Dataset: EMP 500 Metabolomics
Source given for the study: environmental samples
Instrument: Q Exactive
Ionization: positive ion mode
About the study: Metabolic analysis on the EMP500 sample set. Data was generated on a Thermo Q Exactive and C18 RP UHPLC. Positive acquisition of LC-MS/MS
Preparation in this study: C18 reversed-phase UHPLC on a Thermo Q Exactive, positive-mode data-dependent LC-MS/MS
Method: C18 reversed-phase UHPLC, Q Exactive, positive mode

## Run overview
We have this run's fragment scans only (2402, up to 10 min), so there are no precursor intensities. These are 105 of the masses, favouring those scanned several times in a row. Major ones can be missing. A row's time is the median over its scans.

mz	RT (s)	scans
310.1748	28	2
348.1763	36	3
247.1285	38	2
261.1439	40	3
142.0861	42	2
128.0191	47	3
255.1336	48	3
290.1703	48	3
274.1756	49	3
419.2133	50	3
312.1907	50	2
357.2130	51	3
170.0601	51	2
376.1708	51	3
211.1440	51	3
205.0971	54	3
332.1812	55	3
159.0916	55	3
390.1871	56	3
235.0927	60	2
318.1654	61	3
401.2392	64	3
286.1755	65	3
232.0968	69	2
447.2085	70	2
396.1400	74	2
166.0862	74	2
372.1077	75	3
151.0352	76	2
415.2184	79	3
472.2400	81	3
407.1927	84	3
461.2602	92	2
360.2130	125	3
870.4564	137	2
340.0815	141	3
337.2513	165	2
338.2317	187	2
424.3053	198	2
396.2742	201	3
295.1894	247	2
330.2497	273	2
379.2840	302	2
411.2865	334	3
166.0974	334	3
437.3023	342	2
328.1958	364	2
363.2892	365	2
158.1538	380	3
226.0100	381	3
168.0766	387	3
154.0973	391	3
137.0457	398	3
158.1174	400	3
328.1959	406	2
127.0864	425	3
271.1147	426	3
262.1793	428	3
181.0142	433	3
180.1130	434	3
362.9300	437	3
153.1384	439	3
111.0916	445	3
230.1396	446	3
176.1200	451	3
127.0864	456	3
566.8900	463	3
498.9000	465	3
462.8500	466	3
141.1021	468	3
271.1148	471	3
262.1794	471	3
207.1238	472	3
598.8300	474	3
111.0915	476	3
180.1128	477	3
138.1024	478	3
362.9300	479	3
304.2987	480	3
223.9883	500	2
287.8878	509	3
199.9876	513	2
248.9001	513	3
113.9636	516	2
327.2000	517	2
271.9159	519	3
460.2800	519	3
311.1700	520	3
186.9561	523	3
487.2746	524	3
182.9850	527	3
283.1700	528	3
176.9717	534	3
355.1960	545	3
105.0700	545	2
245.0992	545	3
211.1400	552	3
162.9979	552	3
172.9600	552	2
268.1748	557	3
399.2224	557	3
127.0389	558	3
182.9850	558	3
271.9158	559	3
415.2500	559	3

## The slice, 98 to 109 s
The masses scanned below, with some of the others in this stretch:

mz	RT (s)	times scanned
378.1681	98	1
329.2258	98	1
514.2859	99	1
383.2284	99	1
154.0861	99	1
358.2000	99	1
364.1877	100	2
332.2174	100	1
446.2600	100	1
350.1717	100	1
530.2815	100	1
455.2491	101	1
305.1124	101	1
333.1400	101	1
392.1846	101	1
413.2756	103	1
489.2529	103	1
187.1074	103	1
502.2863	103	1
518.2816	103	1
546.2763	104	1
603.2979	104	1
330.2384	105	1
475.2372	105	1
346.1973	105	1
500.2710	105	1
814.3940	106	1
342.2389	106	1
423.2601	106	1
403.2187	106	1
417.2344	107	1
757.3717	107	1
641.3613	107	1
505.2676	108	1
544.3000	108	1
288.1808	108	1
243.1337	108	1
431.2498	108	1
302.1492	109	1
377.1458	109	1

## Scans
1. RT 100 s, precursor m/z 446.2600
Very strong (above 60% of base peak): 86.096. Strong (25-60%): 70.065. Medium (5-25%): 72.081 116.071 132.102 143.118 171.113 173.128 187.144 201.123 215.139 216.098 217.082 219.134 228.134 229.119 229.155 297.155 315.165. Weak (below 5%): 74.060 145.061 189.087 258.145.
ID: Likely formula C19H35N5O7 ([M+H]+, ion C19H36N5O7+). (p = 0.95).
Peak formulas, by exact mass:
- 70.065 = C4H8N+
- 72.081 = C4H10N+
- 74.060 = C3H8NO+
- 86.096 = C5H12N+
- 116.071 = C5H10NO2+
- 132.102 = C6H14NO2+
- 143.118 = C7H15N2O+
- 145.061 = C5H9N2O3+
- 171.113 = C8H15N2O2+
- 173.128 = C8H17N2O2+
- 187.144 = C9H19N2O2+
- 189.087 = C7H13N2O4+
- 201.123 = C9H17N2O3+
- 215.139 = C10H19N2O3+
- 216.098 = C8H14N3O4+
- 217.082 = C8H13N2O5+
- 219.134 = C9H19N2O4+
- 228.134 = C10H18N3O3+
- 229.155 = C11H21N2O3+
- 258.145 = C11H20N3O4+
- 297.155 = C13H21N4O4+
- 315.165 = C13H23N4O5+

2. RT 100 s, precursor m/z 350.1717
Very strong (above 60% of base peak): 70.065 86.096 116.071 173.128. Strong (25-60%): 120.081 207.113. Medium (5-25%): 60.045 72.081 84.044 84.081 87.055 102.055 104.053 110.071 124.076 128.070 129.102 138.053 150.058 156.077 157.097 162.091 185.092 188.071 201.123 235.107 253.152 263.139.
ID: Likely formula C14H27N3O5S ([M+H]+, ion C14H28N3O5S+). (p = 0.95).
Peak formulas, by exact mass:
- 60.045 = C2H6NO+
- 70.065 = C4H8N+
- 72.081 = C4H10N+
- 84.044 = C4H6NO+
- 84.081 = C5H10N+
- 86.096 = C5H12N+
- 87.055 = C3H7N2O+
- 102.055 = C4H8NO2+
- 104.053 = C4H10NS+
- 110.071 = C5H8N3+
- 116.071 = C5H10NO2+
- 120.081 = C8H10N+
- 124.076 = C7H10NO+
- 128.070 = C6H10NO2+
- 129.102 = C6H13N2O+
- 150.058 = C5H12NO2S+
- 156.077 = C6H10N3O2+
- 157.097 = C7H13N2O2+
- 162.091 = C10H12NO+
- 173.128 = C8H17N2O2+
- 185.092 = C8H13N2O3+
- 188.071 = C11H10NO2+
- 201.123 = C9H17N2O3+
- 207.113 = C11H15N2O2+
- 235.107 = C12H15N2O3+
- 263.139 = C14H19N2O3+

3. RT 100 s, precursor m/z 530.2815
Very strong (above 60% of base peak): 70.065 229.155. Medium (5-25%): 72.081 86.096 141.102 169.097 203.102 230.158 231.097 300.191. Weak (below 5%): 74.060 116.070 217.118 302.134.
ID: Likely formula C23H39N5O9 ([M+H]+, ion C23H40N5O9+). (p = 0.98). Likely class: Polypeptides.
Peak formulas, by exact mass:
- 70.065 = C4H8N+
- 72.081 = C4H10N+
- 74.060 = C3H8NO+
- 86.096 = C5H12N+
- 116.070 = C5H10NO2+
- 141.102 = C7H13N2O+
- 169.097 = C8H13N2O2+
- 203.102 = C8H15N2O4+
- 217.118 = C9H17N2O4+
- 229.155 = C11H21N2O3+
- 231.097 = C9H15N2O5+
- 300.191 = C14H26N3O4+
- 302.134 = C12H20N3O6+

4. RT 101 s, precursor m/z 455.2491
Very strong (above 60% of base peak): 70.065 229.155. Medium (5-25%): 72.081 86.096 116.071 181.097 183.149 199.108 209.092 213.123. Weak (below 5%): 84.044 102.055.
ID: Likely formula C21H34N4O7 ([M+H]+, ion C21H35N4O7+). (p = 0.94).
Peak formulas, by exact mass:
- 70.065 = C4H8N+
- 72.081 = C4H10N+
- 84.044 = C4H6NO+
- 86.096 = C5H12N+
- 102.055 = C4H8NO2+
- 116.071 = C5H10NO2+
- 181.097 = C9H13N2O2+
- 183.149 = C10H19N2O+
- 199.108 = C9H15N2O3+
- 209.092 = C10H13N2O3+
- 213.123 = C10H17N2O3+
- 229.155 = C11H21N2O3+

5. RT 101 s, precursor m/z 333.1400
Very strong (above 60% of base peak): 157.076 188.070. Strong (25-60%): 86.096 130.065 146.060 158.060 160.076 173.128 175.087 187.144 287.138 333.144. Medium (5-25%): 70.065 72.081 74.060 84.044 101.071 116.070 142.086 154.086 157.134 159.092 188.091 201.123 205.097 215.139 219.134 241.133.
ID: Small ions: 173.128 C8H17N2O2+, 157.076 C10H9N2+, 142.086 C7H12NO2+, 130.065 C9H8N+, 116.070 C5H10NO2+, 101.071 C4H9N2O+, 86.096 C5H12N+, 84.044 C4H6NO+, 74.060 C3H8NO+, 72.081 C4H10N+, 70.065 C4H8N+. No formula scored well. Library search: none.

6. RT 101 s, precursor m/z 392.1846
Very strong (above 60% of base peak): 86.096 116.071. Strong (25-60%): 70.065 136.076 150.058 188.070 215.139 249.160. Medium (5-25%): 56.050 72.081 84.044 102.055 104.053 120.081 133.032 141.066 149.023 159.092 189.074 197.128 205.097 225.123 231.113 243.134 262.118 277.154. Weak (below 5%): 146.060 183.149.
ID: [M+H]+ of C16H29N3O6S; a weak lead is Glu-Leu-Met, CSCCC(NC(=O)C(CC(C)C)NC(=O)C(N)CCC(=O)O)C(=O)O or something close to it. (p = 0.52).
Possible structures for C16H29N3O6S [M+H]+ (probability):
- Glu-Leu-Met, CSCCC(NC(=O)C(CC(C)C)NC(=O)C(N)CCC(=O)O)C(=O)O (0.41)
- none of these (0.59)
Peak formulas, by exact mass:
- 56.050 = C3H6N+
- 70.065 = C4H8N+
- 72.081 = C4H10N+
- 84.044 = C4H6NO+
- 86.096 = C5H12N+
- 102.055 = C4H8NO2+
- 104.053 = C4H10NS+
- 116.071 = C5H10NO2+
- 120.081 = C8H10N+
- 133.032 = C5H9O2S+
- 136.076 = C8H10NO+
- 141.066 = C6H9N2O2+
- 146.060 = C9H8NO+
- 149.023 = C8H5O3+
- 150.058 = C5H12NO2S+
- 159.092 = C10H11N2+
- 183.149 = C10H19N2O+
- 188.070 = C11H10NO2+
- 197.128 = C10H17N2O2+
- 205.097 = C11H13N2O2+
- 215.139 = C10H19N2O3+
- 225.123 = C11H17N2O3+
- 231.113 = C13H15N2O2+
- 243.134 = C11H19N2O4+
- 249.160 = C14H21N2O2+
- 262.118 = C13H16N3O3+
- 277.154 = C15H21N2O3+

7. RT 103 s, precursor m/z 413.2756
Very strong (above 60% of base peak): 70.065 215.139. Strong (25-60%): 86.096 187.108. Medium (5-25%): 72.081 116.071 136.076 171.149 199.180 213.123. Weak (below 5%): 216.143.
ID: Likely formula C20H36N4O5 ([M+H]+, ion C20H37N4O5+). (p = 0.99).
Possible structures for C20H36N4O5 [M+H]+ (probability):
- CC(C)C(N)C(=O)NC(C(=O)N1CCCC1C(=O)NC(C(=O)O)C(C)C)C(C)C (in silico) (0.06)
- CCC(C)C(NC(=O)C(N)CC(C)C)C(=O)N1CCCC1C(=O)NC(C)C(=O)O (0.04)
- none of these (0.90)
Peak formulas, by exact mass:
- 70.065 = C4H8N+
- 72.081 = C4H10N+
- 86.096 = C5H12N+
- 116.071 = C5H10NO2+
- 136.076 = C8H10NO+
- 171.149 = C9H19N2O+
- 187.108 = C8H15N2O3+
- 199.180 = C11H23N2O+
- 213.123 = C10H17N2O3+
- 215.139 = C10H19N2O3+

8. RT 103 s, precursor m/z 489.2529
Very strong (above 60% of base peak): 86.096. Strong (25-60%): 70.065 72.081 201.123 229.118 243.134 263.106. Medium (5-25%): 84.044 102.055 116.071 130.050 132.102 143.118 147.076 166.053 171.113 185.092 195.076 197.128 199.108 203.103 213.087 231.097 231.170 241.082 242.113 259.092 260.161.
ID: Likely formula C21H36N4O9 ([M+H]+, ion C21H37N4O9+). (p = 0.96).
Possible structures for C21H36N4O9 [M+H]+ (probability):
- CC(C)CC(NC(=O)C(CCC(=O)O)NC(=O)C(CCC(=O)O)NC(=O)C(N)C(C)C)C(=O)O (in silico) (0.09)
- CCC(C)C(NC(=O)C(CCC(=O)O)NC(=O)C(CCC(=O)O)NC(=O)C(N)C(C)C)C(=O)O (in silico) (0.03)
- none of these (0.88)
Peak formulas, by exact mass:
- 70.065 = C4H8N+
- 72.081 = C4H10N+
- 84.044 = C4H6NO+
- 86.096 = C5H12N+
- 102.055 = C4H8NO2+
- 116.071 = C5H10NO2+
- 130.050 = C5H8NO3+
- 132.102 = C6H14NO2+
- 143.118 = C7H15N2O+
- 147.076 = C5H11N2O3+
- 171.113 = C8H15N2O2+
- 185.092 = C8H13N2O3+
- 195.076 = C9H11N2O3+
- 197.128 = C10H17N2O2+
- 199.108 = C9H15N2O3+
- 201.123 = C9H17N2O3+
- 203.103 = C8H15N2O4+
- 213.087 = C9H13N2O4+
- 229.118 = C10H17N2O4+
- 231.097 = C9H15N2O5+
- 231.170 = C11H23N2O3+
- 241.082 = C10H13N2O5+
- 242.113 = C10H16N3O4+
- 243.134 = C11H19N2O4+
- 259.092 = C10H15N2O6+
- 263.106 = C18H15O2+

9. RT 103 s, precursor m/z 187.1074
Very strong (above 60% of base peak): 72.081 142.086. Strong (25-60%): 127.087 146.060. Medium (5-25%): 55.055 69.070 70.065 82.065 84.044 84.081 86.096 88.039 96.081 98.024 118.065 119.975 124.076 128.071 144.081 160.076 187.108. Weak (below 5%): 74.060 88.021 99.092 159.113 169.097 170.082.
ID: The ion is C8H15N2O3+. (p = 0.99).
Peak formulas, by exact mass:
- 55.055 = C4H7+
- 69.070 = C5H9+
- 70.065 = C4H8N+
- 72.081 = C4H10N+
- 74.060 = C3H8NO+
- 82.065 = C5H8N+
- 84.044 = C4H6NO+
- 84.081 = C5H10N+
- 86.096 = C5H12N+
- 88.039 = C3H6NO2+
- 96.081 = C6H10N+
- 98.024 = C4H4NO2+
- 99.092 = C5H11N2+
- 124.076 = C7H10NO+
- 127.087 = C6H11N2O+
- 128.071 = C6H10NO2+
- 142.086 = C7H12NO2+
- 159.113 = C7H15N2O2+
- 169.097 = C8H13N2O2+
- 170.082 = C8H12NO3+
- 187.108 = C8H15N2O3+ (precursor)

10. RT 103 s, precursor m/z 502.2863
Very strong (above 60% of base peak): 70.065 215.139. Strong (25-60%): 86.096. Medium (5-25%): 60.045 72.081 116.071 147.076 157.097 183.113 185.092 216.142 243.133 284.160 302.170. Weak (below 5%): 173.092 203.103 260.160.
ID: Likely formula C22H39N5O8 ([M+H]+, ion C22H40N5O8+). (p = 0.76). Likely class: Polypeptides.
Peak formulas, by exact mass:
- 60.045 = C2H6NO+
- 70.065 = C4H8N+
- 72.081 = C4H10N+
- 86.096 = C5H12N+
- 116.071 = C5H10NO2+
- 147.076 = C5H11N2O3+
- 157.097 = C7H13N2O2+
- 173.092 = C7H13N2O3+
- 183.113 = C9H15N2O2+
- 185.092 = C8H13N2O3+
- 203.103 = C8H15N2O4+
- 215.139 = C10H19N2O3+
- 243.133 = C11H19N2O4+
- 260.160 = C11H22N3O4+
- 284.160 = C13H22N3O4+
- 302.170 = C13H24N3O5+

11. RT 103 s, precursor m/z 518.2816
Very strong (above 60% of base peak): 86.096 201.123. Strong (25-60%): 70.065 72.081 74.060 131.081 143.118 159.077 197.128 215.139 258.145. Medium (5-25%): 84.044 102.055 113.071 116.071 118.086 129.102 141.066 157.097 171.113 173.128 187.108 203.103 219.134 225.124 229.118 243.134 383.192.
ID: The ion is C22H40N5O9+. Another ion of the same compound would help confirm this. (p = 0.91).
Peak formulas, by exact mass:
- 70.065 = C4H8N+
- 72.081 = C4H10N+
- 74.060 = C3H8NO+
- 84.044 = C4H6NO+
- 86.096 = C5H12N+
- 102.055 = C4H8NO2+
- 113.071 = C5H9N2O+
- 116.071 = C5H10NO2+
- 118.086 = C5H12NO2+
- 129.102 = C6H13N2O+
- 131.081 = C5H11N2O2+
- 141.066 = C6H9N2O2+
- 143.118 = C7H15N2O+
- 157.097 = C7H13N2O2+
- 159.077 = C6H11N2O3+
- 171.113 = C8H15N2O2+
- 173.128 = C8H17N2O2+
- 187.108 = C8H15N2O3+
- 197.128 = C10H17N2O2+
- 201.123 = C9H17N2O3+
- 203.103 = C8H15N2O4+
- 215.139 = C10H19N2O3+
- 219.134 = C9H19N2O4+
- 225.124 = C11H17N2O3+
- 229.118 = C10H17N2O4+
- 243.134 = C11H19N2O4+
- 258.145 = C11H20N3O4+
- 383.192 = C17H27N4O6+

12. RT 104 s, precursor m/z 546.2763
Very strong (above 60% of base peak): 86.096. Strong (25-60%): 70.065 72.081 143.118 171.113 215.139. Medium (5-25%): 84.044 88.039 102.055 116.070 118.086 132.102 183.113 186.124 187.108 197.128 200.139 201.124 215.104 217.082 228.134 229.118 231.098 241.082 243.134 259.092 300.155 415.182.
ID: Likely formula C23H39N5O10 ([M+H]+, ion C23H40N5O10+). (p = 0.74).
Peak formulas, by exact mass:
- 70.065 = C4H8N+
- 72.081 = C4H10N+
- 84.044 = C4H6NO+
- 86.096 = C5H12N+
- 88.039 = C3H6NO2+
- 102.055 = C4H8NO2+
- 116.070 = C5H10NO2+
- 118.086 = C5H12NO2+
- 132.102 = C6H14NO2+
- 143.118 = C7H15N2O+
- 171.113 = C8H15N2O2+
- 183.113 = C9H15N2O2+
- 186.124 = C8H16N3O2+
- 187.108 = C8H15N2O3+
- 197.128 = C10H17N2O2+
- 200.139 = C9H18N3O2+
- 201.124 = C9H17N2O3+
- 215.139 = C10H19N2O3+
- 217.082 = C8H13N2O5+
- 228.134 = C10H18N3O3+
- 229.118 = C10H17N2O4+
- 231.098 = C9H15N2O5+
- 241.082 = C10H13N2O5+
- 243.134 = C11H19N2O4+
- 259.092 = C10H15N2O6+
- 300.155 = C13H22N3O5+
- 415.182 = C17H27N4O8+

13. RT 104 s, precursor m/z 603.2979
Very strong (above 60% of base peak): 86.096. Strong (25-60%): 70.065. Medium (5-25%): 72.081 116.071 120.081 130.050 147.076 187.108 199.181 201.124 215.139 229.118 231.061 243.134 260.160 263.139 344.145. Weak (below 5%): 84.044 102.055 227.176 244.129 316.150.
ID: Likely formula C25H42N6O11 ([M+H]+, ion C25H43N6O11+). A better scan would help confirm this. (p = 0.89).
Peak formulas, by exact mass:
- 70.065 = C4H8N+
- 72.081 = C4H10N+
- 84.044 = C4H6NO+
- 86.096 = C5H12N+
- 102.055 = C4H8NO2+
- 116.071 = C5H10NO2+
- 120.081 = C8H10N+
- 130.050 = C5H8NO3+
- 147.076 = C5H11N2O3+
- 187.108 = C8H15N2O3+
- 199.181 = C11H23N2O+
- 201.124 = C9H17N2O3+
- 215.139 = C10H19N2O3+
- 227.176 = C12H23N2O2+
- 229.118 = C10H17N2O4+
- 231.061 = C8H11N2O6+
- 243.134 = C11H19N2O4+
- 244.129 = C10H18N3O4+
- 260.160 = C11H22N3O4+
- 263.139 = C14H19N2O3+
- 316.150 = C13H22N3O6+
- 344.145 = C14H22N3O7+

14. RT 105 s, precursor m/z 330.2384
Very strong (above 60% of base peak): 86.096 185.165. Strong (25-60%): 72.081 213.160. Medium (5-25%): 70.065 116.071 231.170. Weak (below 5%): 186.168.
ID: Likely formula C16H31N3O4 ([M+H]+, ion C16H32N3O4+). (p = 1.00). Likely class: Polypeptides.
Possible structures for C16H31N3O4 [M+H]+ (probability):
- Leu-Val-Val, CC(C)CC(N)C(=O)NC(C(=O)NC(C(=O)O)C(C)C)C(C)C (0.11)
- Ile-Val-Val, CCC(C)C(N)C(=O)NC(C(=O)NC(C(=O)O)C(C)C)C(C)C (0.05)
- Val-Ile-Val, CCC(C)C(NC(=O)C(N)C(C)C)C(=O)NC(C(=O)O)C(C)C (0.05)
- Val-Leu-Val, CC(C)CC(NC(=O)C(N)C(C)C)C(=O)NC(C(=O)O)C(C)C (0.03)
- none of these (0.76)
Peak formulas, by exact mass:
- 70.065 = C4H8N+
- 72.081 = C4H10N+
- 86.096 = C5H12N+
- 116.071 = C5H10NO2+
- 185.165 = C10H21N2O+
- 213.160 = C11H21N2O2+
- 231.170 = C11H23N2O3+

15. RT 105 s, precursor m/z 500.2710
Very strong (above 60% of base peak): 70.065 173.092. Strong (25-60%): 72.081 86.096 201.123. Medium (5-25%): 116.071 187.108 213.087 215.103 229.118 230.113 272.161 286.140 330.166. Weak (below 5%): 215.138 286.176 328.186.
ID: Likely formula C22H37N5O8 ([M+H]+, ion C22H38N5O8+). (p = 0.94).
Possible structures for C22H37N5O8 [M+H]+ (probability):
- CC(C)CC(N)C(=O)NC(CC(=O)O)C(=O)NC(C(=O)N1CCCC1C(=O)NCC(=O)O)C(C)C (in silico) (0.07)
- CC(C)CC(NC(=O)C(N)CC(=O)O)C(=O)NC(C(=O)N1CCCC1C(=O)NCC(=O)O)C(C)C (in silico) (0.03)
- none of these (0.90)
Peak formulas, by exact mass:
- 70.065 = C4H8N+
- 72.081 = C4H10N+
- 86.096 = C5H12N+
- 116.071 = C5H10NO2+
- 173.092 = C7H13N2O3+
- 187.108 = C8H15N2O3+
- 201.123 = C9H17N2O3+
- 213.087 = C9H13N2O4+
- 215.103 = C9H15N2O4+
- 215.138 = C10H19N2O3+
- 229.118 = C10H17N2O4+
- 230.113 = C9H16N3O4+
- 272.161 = C12H22N3O4+
- 286.140 = C12H20N3O5+
- 286.176 = C13H24N3O4+
- 328.186 = C15H26N3O5+
- 330.166 = C14H24N3O6+

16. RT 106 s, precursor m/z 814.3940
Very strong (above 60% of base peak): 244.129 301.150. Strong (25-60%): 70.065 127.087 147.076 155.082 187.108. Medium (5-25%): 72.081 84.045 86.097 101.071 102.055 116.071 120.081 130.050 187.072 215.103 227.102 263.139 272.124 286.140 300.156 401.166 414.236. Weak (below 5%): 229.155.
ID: Small ions: 155.082 C7H11N2O2+, 147.076 C5H11N2O3+, 130.050 C5H8NO3+, 127.087 C6H11N2O+, 120.081 C8H10N+, 116.071 C5H10NO2+, 102.055 C4H8NO2+, 101.071 C4H9N2O+, 86.097 C5H12N+, 84.045 C4H6NO+, 72.081 C4H10N+, 70.065 C4H8N+. No formula scored well. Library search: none.

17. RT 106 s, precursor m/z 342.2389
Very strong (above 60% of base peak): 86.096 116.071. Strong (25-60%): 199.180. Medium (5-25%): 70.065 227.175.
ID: [M+H]+ of C17H31N3O4; a weak lead is Ile-Ile-Pro, CCC(C)C(N)C(=O)NC(C(=O)N1CCCC1C(=O)O)C(C)CC or something close to it. (p = 0.53). Likely class: Carboxylic acids and derivatives.
Possible structures for C17H31N3O4 [M+H]+ (probability):
- Ile-Ile-Pro, CCC(C)C(N)C(=O)NC(C(=O)N1CCCC1C(=O)O)C(C)CC (0.25)
- Ile-Leu-Pro, CCC(C)C(N)C(=O)NC(CC(C)C)C(=O)N1CCCC1C(=O)O (0.08)
- Leu-Ile-Pro, CCC(C)C(NC(=O)C(N)CC(C)C)C(=O)N1CCCC1C(=O)O (0.05)
- Leu-Leu-Pro, CC(C)CC(N)C(=O)NC(CC(C)C)C(=O)N1CCCC1C(=O)O (0.05)
- none of these (0.57)
Peak formulas, by exact mass:
- 70.065 = C4H8N+
- 86.096 = C5H12N+
- 116.071 = C5H10NO2+
- 199.180 = C11H23N2O+
- 227.175 = C12H23N2O2+

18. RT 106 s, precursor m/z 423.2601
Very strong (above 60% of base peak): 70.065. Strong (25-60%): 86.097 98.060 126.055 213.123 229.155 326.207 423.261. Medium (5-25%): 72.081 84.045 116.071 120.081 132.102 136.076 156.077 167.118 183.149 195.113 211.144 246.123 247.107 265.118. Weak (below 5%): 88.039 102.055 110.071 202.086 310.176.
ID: Likely formula C21H34N4O5 ([M+H]+, ion C21H35N4O5+). (p = 0.97).
Possible structures for C21H34N4O5 [M+H]+ (probability):
- CCC(C)C(NC(=O)C1CCCN1C(=O)C1CCCN1C(=O)C1CCCN1)C(=O)O (in silico) (0.17)
- none of these (0.83)
Peak formulas, by exact mass:
- 70.065 = C4H8N+
- 72.081 = C4H10N+
- 84.045 = C4H6NO+
- 86.097 = C5H12N+
- 88.039 = C3H6NO2+
- 98.060 = C5H8NO+
- 102.055 = C4H8NO2+
- 110.071 = C5H8N3+
- 116.071 = C5H10NO2+
- 120.081 = C8H10N+
- 126.055 = C6H8NO2+
- 132.102 = C6H14NO2+
- 136.076 = C8H10NO+
- 156.077 = C6H10N3O2+
- 167.118 = C9H15N2O+
- 183.149 = C10H19N2O+
- 195.113 = C10H15N2O2+
- 202.086 = C12H12NO2+
- 211.144 = C11H19N2O2+
- 213.123 = C10H17N2O3+
- 229.155 = C11H21N2O3+
- 246.123 = C13H16N3O2+
- 247.107 = C13H15N2O3+
- 265.118 = C13H17N2O4+
- 310.176 = C15H24N3O4+
- 326.207 = C16H28N3O4+
- 423.261 = C21H35N4O5+ (precursor)

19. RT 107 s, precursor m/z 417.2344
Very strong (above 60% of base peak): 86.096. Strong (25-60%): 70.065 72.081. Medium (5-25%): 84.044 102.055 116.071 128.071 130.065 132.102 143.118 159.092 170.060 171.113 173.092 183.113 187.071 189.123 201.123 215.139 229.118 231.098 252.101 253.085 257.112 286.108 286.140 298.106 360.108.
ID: Likely formula C18H32N4O7 ([M+H]+, ion C18H33N4O7+). A better scan would help confirm this. (p = 0.90).
Peak formulas, by exact mass:
- 70.065 = C4H8N+
- 72.081 = C4H10N+
- 84.044 = C4H6NO+
- 86.096 = C5H12N+
- 102.055 = C4H8NO2+
- 116.071 = C5H10NO2+
- 128.071 = C6H10NO2+
- 130.065 = C9H8N+
- 132.102 = C6H14NO2+
- 143.118 = C7H15N2O+
- 159.092 = C10H11N2+
- 170.060 = C11H8NO+
- 171.113 = C8H15N2O2+
- 173.092 = C7H13N2O3+
- 183.113 = C9H15N2O2+
- 187.071 = C7H11N2O4+
- 189.123 = C8H17N2O3+
- 201.123 = C9H17N2O3+
- 215.139 = C10H19N2O3+
- 229.118 = C10H17N2O4+
- 231.098 = C9H15N2O5+
- 257.112 = C11H17N2O5+
- 286.140 = C12H20N3O5+

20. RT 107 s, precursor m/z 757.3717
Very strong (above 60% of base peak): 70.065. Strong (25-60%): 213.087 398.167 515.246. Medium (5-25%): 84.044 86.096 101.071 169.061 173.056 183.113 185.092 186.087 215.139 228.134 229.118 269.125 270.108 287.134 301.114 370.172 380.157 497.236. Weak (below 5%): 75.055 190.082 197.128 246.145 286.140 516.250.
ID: Best ion formula, uncertain: C32H53N8O13+. (p = 0.69).
Peak formulas, by exact mass:
- 70.065 = C4H8N+
- 75.055 = C2H7N2O+
- 84.044 = C4H6NO+
- 86.096 = C5H12N+
- 101.071 = C4H9N2O+
- 169.061 = C7H9N2O3+
- 173.056 = C6H9N2O4+
- 183.113 = C9H15N2O2+
- 185.092 = C8H13N2O3+
- 186.087 = C7H12N3O3+
- 190.082 = C6H12N3O4+
- 197.128 = C10H17N2O2+
- 213.087 = C9H13N2O4+
- 215.139 = C10H19N2O3+
- 228.134 = C10H18N3O3+
- 229.118 = C10H17N2O4+
- 270.108 = C11H16N3O5+
- 380.157 = C16H22N5O6+

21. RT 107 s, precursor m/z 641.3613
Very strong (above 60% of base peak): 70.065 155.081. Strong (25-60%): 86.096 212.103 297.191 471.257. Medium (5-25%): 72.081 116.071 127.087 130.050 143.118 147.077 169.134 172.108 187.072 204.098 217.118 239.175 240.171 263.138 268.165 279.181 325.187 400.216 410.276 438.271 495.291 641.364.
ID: Likely formula C28H48N8O9 ([M+H]+, ion C28H49N8O9+). (p = 0.98). Likely class: Polypeptides.
Peak formulas, by exact mass:
- 70.065 = C4H8N+
- 72.081 = C4H10N+
- 86.096 = C5H12N+
- 116.071 = C5H10NO2+
- 127.087 = C6H11N2O+
- 130.050 = C5H8NO3+
- 143.118 = C7H15N2O+
- 147.077 = C5H11N2O3+
- 155.081 = C7H11N2O2+
- 169.134 = C9H17N2O+
- 172.108 = C7H14N3O2+
- 204.098 = C7H14N3O4+
- 212.103 = C9H14N3O3+
- 217.118 = C9H17N2O4+
- 239.175 = C13H23N2O2+
- 240.171 = C12H22N3O2+
- 268.165 = C13H22N3O3+
- 641.364 = C28H49N8O9+ (precursor)

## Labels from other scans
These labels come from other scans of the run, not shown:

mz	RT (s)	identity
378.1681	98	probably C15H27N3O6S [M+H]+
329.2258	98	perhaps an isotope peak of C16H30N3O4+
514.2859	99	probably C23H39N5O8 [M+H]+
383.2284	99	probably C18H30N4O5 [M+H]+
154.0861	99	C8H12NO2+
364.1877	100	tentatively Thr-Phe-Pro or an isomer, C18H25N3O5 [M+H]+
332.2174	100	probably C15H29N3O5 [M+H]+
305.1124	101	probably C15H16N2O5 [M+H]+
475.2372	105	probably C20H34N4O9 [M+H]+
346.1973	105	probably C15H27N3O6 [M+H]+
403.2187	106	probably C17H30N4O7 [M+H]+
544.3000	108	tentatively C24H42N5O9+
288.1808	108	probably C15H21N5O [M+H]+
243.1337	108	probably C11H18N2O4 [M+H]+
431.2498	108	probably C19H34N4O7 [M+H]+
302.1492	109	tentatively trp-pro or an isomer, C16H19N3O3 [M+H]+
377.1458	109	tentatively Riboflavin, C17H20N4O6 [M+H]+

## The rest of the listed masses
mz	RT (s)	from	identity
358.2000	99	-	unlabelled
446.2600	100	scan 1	probably C19H35N5O7 [M+H]+
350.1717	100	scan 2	probably C14H27N3O5S [M+H]+
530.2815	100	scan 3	probably C23H39N5O9 [M+H]+
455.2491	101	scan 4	probably C21H34N4O7 [M+H]+
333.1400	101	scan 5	unlabelled
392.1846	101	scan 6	tentatively Glu-Leu-Met or an isomer, C16H29N3O6S [M+H]+
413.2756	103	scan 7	probably C20H36N4O5 [M+H]+
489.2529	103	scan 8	probably C21H36N4O9 [M+H]+
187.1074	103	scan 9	C8H15N2O3+
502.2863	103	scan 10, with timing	probably [2M+NH4]+ of the molecule that gives 243.1337 (C11H18N2O4)
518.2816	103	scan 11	probably C22H40N5O9+
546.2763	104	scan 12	probably C23H39N5O10 [M+H]+
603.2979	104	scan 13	probably C25H42N6O11 [M+H]+
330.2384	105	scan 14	probably C16H31N3O4 [M+H]+
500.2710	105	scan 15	probably C22H37N5O8 [M+H]+
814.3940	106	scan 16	unlabelled
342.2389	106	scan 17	tentatively Ile-Ile-Pro or an isomer, C17H31N3O4 [M+H]+
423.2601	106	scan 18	probably C21H34N4O5 [M+H]+
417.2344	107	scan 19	probably C18H32N4O7 [M+H]+
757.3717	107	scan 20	tentatively C32H53N8O13+
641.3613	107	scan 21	probably C28H48N8O9 [M+H]+
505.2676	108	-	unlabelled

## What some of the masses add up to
- At 108 s, 2 masses probably come from one molecule, C11H18N2O4: 243.1337 [M+H]+ and 502.2863 [2M+NH4]+.